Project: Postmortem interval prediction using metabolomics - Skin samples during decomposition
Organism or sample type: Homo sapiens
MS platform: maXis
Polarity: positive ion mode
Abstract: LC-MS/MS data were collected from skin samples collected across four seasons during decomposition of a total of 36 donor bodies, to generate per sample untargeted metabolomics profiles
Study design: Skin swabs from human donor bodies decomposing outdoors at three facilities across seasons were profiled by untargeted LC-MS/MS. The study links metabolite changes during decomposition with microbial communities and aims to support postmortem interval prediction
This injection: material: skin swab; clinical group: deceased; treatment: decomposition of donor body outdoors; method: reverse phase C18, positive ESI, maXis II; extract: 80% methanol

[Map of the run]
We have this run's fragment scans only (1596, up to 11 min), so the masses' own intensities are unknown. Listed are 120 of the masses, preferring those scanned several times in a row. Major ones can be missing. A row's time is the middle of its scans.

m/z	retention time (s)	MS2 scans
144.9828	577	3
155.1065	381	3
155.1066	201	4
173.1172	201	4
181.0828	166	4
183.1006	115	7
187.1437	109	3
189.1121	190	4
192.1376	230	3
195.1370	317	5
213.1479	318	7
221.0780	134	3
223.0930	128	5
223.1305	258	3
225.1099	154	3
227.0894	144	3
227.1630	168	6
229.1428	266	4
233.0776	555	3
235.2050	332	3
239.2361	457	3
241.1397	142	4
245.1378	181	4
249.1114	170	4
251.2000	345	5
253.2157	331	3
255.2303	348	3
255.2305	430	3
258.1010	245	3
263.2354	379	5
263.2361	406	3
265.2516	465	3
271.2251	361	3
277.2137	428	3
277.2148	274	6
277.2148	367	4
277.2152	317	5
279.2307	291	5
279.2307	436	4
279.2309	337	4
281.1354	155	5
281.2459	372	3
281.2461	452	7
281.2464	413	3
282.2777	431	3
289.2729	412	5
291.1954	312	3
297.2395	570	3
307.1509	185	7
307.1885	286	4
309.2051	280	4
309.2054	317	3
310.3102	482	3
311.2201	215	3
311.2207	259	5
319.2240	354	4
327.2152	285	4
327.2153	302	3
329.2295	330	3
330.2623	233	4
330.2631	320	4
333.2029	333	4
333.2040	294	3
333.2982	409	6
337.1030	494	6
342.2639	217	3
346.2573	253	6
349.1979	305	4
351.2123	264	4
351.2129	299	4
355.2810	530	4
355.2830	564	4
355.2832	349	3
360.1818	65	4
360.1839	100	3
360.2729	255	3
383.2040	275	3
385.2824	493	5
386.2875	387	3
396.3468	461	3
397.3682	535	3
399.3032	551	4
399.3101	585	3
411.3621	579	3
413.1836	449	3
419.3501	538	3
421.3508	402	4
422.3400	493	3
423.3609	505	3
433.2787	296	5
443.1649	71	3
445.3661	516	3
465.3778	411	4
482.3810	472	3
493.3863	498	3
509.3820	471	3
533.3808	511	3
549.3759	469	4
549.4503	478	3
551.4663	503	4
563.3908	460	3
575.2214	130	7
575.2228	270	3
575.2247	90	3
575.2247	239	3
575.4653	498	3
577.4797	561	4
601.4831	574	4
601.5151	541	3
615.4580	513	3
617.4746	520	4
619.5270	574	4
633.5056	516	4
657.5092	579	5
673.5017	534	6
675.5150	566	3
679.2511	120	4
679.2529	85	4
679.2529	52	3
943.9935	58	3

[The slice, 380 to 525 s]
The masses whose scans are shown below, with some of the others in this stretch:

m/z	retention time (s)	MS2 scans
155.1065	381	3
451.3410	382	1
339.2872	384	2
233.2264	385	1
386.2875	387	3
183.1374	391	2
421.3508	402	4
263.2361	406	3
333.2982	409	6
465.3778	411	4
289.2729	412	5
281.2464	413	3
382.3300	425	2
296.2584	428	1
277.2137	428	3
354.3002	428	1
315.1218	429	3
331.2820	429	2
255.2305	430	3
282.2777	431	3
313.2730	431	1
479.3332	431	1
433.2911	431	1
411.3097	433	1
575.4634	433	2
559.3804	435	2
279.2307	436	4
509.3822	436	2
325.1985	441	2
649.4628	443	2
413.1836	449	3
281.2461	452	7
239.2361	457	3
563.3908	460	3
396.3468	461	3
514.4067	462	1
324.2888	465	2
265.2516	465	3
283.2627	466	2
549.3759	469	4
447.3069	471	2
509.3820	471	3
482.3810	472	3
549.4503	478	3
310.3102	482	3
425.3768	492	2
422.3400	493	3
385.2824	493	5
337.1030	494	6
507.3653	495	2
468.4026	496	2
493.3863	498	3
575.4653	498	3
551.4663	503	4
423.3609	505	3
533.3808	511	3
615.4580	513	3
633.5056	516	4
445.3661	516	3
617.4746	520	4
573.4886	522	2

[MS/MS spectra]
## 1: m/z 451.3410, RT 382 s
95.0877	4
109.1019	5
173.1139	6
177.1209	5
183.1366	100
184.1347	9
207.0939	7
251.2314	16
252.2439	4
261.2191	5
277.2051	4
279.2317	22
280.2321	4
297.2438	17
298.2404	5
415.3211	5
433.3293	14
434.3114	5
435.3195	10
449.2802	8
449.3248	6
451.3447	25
Best ion formula, uncertain: C27H47O5+. A better scan would help confirm this. (p = 0.72).
Assigned peaks: 451.3447 C27H47O5+ (precursor); 433.3293 C27H45O4+ (H2O lost); 415.3211 C27H43O3+ (2 H2O lost); 297.2438 C18H33O3+; 279.2317 C18H31O2+; 261.2191 C18H29O+; 183.1366 C11H19O2+; 109.1019 C8H13+

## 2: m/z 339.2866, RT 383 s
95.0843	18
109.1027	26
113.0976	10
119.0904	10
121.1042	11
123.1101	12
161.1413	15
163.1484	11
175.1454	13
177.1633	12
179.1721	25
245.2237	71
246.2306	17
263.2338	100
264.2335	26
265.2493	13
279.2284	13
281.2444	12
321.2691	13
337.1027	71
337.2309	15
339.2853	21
Best ion formula, uncertain: C21H39O3+. A better scan would help confirm this. Much of the strong signal is not assigned to this ion.

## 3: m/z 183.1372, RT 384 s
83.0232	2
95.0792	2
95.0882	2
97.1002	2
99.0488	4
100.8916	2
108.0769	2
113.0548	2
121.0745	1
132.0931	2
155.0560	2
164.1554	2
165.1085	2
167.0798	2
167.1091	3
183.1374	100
Best ion formula, uncertain: C11H19O2+. A better scan would help confirm this.

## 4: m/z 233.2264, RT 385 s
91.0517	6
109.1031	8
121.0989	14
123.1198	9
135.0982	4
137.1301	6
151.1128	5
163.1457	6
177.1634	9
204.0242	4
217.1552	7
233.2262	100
Best ion formula, uncertain: C17H29+.

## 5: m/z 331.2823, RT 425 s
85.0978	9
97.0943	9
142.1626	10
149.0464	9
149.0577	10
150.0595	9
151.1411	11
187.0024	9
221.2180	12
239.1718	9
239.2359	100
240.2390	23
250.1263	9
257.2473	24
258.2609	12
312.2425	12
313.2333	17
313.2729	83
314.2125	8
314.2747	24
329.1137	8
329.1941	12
A weak lead: MG 16:0, C19H38O4, [M+H]+. (p = 0.64).
Assigned peaks: 313.2729 C19H37O3+ (H2O lost); 257.2473 C16H33O2+ (C3H6O2 lost); 239.2359 C16H31O+ (C3H8O3 lost)

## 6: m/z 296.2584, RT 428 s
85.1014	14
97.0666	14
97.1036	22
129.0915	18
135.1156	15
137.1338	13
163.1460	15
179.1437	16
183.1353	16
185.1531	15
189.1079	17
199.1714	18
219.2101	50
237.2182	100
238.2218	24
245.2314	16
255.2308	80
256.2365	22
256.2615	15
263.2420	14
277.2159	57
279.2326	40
Best ion formula, uncertain: C18H34NO2+. A better scan would help confirm this. Much of the strong signal is not assigned to this ion.

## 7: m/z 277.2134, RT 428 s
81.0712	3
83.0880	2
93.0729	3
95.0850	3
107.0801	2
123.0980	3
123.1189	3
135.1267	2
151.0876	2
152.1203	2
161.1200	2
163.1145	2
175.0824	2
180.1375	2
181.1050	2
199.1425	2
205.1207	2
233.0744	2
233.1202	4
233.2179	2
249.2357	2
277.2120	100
Fragments with one fitting formula: 107.0801 C3H11N2O2+, 81.0712 C6H9+. No confident formula. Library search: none.

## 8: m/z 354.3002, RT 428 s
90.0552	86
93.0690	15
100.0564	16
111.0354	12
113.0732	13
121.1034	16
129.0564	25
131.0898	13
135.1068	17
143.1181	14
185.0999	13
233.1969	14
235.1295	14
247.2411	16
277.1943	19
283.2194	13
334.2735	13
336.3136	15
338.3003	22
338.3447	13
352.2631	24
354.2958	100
Fragments with one fitting formula: 90.0552 C3H8NO2+. Tentative formulas, best first: C21H40NO3+, score 0.22. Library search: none.

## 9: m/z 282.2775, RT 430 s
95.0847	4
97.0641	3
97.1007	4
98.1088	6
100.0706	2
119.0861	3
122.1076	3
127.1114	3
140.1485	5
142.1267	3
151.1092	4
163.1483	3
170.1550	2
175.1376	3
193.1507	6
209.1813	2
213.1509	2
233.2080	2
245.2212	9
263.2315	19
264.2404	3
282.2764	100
The ion is C18H36NO+. A better scan would help confirm this.

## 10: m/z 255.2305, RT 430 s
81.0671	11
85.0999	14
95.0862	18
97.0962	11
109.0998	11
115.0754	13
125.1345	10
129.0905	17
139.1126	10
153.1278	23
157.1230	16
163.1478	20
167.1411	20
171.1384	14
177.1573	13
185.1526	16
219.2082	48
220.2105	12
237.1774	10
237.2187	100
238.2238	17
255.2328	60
The ion is C16H31O2+. A better scan would help confirm this.

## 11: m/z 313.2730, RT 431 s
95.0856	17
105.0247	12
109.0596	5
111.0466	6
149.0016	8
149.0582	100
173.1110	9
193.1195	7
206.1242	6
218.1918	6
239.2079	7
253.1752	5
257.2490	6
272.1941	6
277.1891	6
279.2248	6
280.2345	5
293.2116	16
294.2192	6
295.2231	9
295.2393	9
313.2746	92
Appears at about the same time as scan 5, and the two masses fit one molecule, C19H38O4, as [M+H]+ there and [M+H-H2O]+ here. The ion is then C19H37O3+.

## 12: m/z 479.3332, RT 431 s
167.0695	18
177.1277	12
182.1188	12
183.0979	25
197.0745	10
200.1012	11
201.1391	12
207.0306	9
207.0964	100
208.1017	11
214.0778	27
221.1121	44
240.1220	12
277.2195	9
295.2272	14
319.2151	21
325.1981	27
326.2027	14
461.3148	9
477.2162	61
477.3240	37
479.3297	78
Best ion formula, uncertain: C26H48NaO6+. A better scan would help confirm this. Much of the strong signal is not assigned to this ion.

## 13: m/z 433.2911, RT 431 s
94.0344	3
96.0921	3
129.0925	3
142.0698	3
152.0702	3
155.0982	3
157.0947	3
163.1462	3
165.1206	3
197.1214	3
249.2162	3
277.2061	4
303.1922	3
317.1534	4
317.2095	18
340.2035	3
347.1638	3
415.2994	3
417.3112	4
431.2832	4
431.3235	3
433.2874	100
Fragments with one fitting formula: 129.0925 C7H13O2+. No confident formula. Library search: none.

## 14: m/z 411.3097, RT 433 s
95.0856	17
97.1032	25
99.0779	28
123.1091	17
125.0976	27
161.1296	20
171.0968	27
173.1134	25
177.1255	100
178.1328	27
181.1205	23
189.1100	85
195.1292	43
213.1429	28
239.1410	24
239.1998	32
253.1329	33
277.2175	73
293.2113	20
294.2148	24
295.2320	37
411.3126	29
Best ion formula, uncertain: C24H43O5+. A better scan would help confirm this. Much of the strong signal is not assigned to this ion.

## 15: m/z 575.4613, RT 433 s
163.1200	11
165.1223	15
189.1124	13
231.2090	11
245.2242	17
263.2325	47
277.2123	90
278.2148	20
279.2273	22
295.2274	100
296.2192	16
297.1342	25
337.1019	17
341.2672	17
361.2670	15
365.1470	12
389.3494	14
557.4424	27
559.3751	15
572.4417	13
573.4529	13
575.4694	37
Best ion formula, uncertain: C36H63O5+. A better scan would help confirm this. Much of the strong signal is not assigned to this ion.

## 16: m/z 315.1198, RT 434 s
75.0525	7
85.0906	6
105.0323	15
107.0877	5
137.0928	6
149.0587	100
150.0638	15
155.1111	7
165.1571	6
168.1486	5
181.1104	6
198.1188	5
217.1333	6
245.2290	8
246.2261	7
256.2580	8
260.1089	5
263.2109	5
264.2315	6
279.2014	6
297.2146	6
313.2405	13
[M+H]+ of C18H18O5; a weak lead is Diethylene glycol dibenzoate, O=C(OCCOCCOC(=O)c1ccccc1)c1ccccc1 or something close to it. (p = 0.57).
Assigned peaks: 149.0587 C9H9O2+; 105.0323 C7H5O+
Candidates for C18H18O5 [M+H]+, with the chance of each: Diethylene glycol dibenzoate, O=C(OCCOCCOC(=O)c1ccccc1)c1ccccc1, p=43%; none of these, p=57%

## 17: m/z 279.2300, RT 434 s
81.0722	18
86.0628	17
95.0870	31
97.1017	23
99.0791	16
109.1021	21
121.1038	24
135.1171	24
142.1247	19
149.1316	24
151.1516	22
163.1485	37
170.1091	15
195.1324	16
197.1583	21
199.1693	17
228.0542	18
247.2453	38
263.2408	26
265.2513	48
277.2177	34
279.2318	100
Best ion formula, uncertain: C18H31O2+. Much of the strong signal is not assigned to this ion.

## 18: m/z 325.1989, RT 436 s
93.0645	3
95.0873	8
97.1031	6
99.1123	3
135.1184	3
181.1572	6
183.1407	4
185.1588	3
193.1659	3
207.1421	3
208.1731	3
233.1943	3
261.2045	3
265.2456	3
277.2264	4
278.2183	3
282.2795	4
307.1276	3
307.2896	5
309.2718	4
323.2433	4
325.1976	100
Best ion formula, uncertain: C16H30NaO5+. Another ion of the same compound would help confirm this.

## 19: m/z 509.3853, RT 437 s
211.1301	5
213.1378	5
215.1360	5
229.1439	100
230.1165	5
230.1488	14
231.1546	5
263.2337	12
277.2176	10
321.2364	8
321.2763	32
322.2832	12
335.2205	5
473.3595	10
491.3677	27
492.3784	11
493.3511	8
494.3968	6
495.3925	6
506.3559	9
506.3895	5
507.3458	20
Ion C30H53O6+, likely [M+H]+ of C30H52O6; structure open. (p = 0.89). Likely class: Fatty Acyls. A better scan would help confirm this.
Assigned peaks: 493.3511 C29H49O6+ (CH4 lost); 473.3595 C30H49O4+ (2 H2O lost); 335.2205 C20H31O4+; 321.2763 C21H37O2+; 277.2176 C18H29O2+; 229.1439 C12H21O4+

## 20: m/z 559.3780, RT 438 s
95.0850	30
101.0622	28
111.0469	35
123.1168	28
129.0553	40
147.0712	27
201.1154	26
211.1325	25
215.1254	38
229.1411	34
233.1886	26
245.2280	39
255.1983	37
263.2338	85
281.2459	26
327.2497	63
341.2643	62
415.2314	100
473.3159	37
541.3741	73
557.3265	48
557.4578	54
Best ion formula, uncertain: C30H55O9+. A better scan would help confirm this. (p = 0.61).
Assigned peaks: 541.3741 C30H53O8+ (H2O lost); 473.3159 C25H45O8+ (C5H10O lost); 415.2314 C21H35O8+; 327.2497 C19H35O4+; 281.2459 C18H33O2+; 255.1983 C15H27O3+; 245.2280 C18H29+; 233.1886 C16H25O+; 229.1411 C12H21O4+; 211.1325 C12H19O3+; 129.0553 C6H9O3+; 123.1168 C9H15+; 95.0850 C7H11+

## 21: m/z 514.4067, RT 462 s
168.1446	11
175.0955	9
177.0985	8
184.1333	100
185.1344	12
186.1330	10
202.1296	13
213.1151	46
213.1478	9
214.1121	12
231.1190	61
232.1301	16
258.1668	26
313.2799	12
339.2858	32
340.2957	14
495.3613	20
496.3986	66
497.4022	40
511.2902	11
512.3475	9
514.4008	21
Best ion formula, uncertain: C29H56NO6+. Another ion of the same compound would help confirm this. (p = 0.56).
Assigned peaks: 496.3986 C29H54NO5+ (H2O lost); 339.2858 C21H39O3+; 213.1478 C12H21O3+; 184.1333 C10H18NO2+; 175.0955 C8H15O4+

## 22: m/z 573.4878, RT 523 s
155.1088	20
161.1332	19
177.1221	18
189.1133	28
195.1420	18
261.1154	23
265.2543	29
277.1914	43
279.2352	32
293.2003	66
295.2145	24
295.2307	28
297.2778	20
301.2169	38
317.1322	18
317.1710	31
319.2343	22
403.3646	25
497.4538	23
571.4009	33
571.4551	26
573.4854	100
Fragments with one fitting formula: 161.1332 C12H17+. No confident formula. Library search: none.

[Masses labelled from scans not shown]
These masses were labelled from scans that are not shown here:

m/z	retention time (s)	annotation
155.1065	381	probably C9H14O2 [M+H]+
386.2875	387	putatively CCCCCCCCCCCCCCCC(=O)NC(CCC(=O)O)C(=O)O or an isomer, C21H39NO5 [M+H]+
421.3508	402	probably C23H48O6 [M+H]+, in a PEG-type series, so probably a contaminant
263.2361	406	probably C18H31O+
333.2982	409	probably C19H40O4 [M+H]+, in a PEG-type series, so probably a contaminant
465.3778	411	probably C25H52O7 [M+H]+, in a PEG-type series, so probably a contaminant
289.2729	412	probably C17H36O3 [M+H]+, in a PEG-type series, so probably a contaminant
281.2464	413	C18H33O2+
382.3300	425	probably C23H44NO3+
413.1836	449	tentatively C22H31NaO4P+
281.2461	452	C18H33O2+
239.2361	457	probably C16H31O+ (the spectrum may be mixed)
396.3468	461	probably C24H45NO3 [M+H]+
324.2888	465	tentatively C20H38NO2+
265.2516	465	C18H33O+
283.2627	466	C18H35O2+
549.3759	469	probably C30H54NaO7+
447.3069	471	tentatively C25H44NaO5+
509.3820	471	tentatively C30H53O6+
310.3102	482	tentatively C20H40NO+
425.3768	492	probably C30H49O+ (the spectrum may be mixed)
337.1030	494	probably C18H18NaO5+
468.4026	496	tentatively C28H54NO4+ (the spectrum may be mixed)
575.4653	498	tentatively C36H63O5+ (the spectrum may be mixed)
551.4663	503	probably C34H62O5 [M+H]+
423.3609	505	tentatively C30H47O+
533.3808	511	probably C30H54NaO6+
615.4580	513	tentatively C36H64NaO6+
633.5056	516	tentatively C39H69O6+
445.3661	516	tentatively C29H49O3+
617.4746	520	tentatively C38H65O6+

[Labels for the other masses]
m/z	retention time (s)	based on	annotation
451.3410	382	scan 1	tentatively C27H47O5+
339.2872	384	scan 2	tentatively C21H39O3+ (the spectrum may be mixed)
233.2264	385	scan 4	tentatively C17H29+
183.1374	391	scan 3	tentatively C11H19O2+
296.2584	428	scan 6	tentatively C18H34NO2+ (the spectrum may be mixed)
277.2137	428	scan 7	not assigned
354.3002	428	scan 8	not assigned
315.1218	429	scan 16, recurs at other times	tentatively Diethylene glycol dibenzoate or an isomer, C18H18O5 [M+H]+, usually a lab contaminant (perhaps background, or a peak's tail)
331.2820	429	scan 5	tentatively MG 16:0, C19H38O4 [M+H]+
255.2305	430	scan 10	probably C16H31O2+
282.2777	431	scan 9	probably C18H36NO+
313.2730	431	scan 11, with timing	probably [M+H-H2O]+ of the molecule that gives 331.2820 (tentatively MG 16:0)
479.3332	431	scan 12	tentatively C26H48NaO6+ (the spectrum may be mixed)
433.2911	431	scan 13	not assigned
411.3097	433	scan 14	tentatively C24H43O5+ (the spectrum may be mixed)
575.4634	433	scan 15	tentatively C36H63O5+ (the spectrum may be mixed)
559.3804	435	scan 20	tentatively C30H55O9+
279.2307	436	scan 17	tentatively C18H31O2+ (the spectrum may be mixed)
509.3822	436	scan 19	probably C30H52O6 [M+H]+
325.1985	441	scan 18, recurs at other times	tentatively C16H30NaO5+ (perhaps background, or a peak's tail)
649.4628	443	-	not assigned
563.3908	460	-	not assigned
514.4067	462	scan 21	tentatively C29H56NO6+
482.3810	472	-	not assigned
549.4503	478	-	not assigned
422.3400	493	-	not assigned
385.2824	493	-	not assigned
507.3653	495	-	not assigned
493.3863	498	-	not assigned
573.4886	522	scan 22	not assigned

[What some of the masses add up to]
- At 429 s, 2 masses probably come from one molecule, tentatively MG 16:0 (C19H38O4): 331.2820 [M+H]+ and 313.2730 [M+H-H2O]+.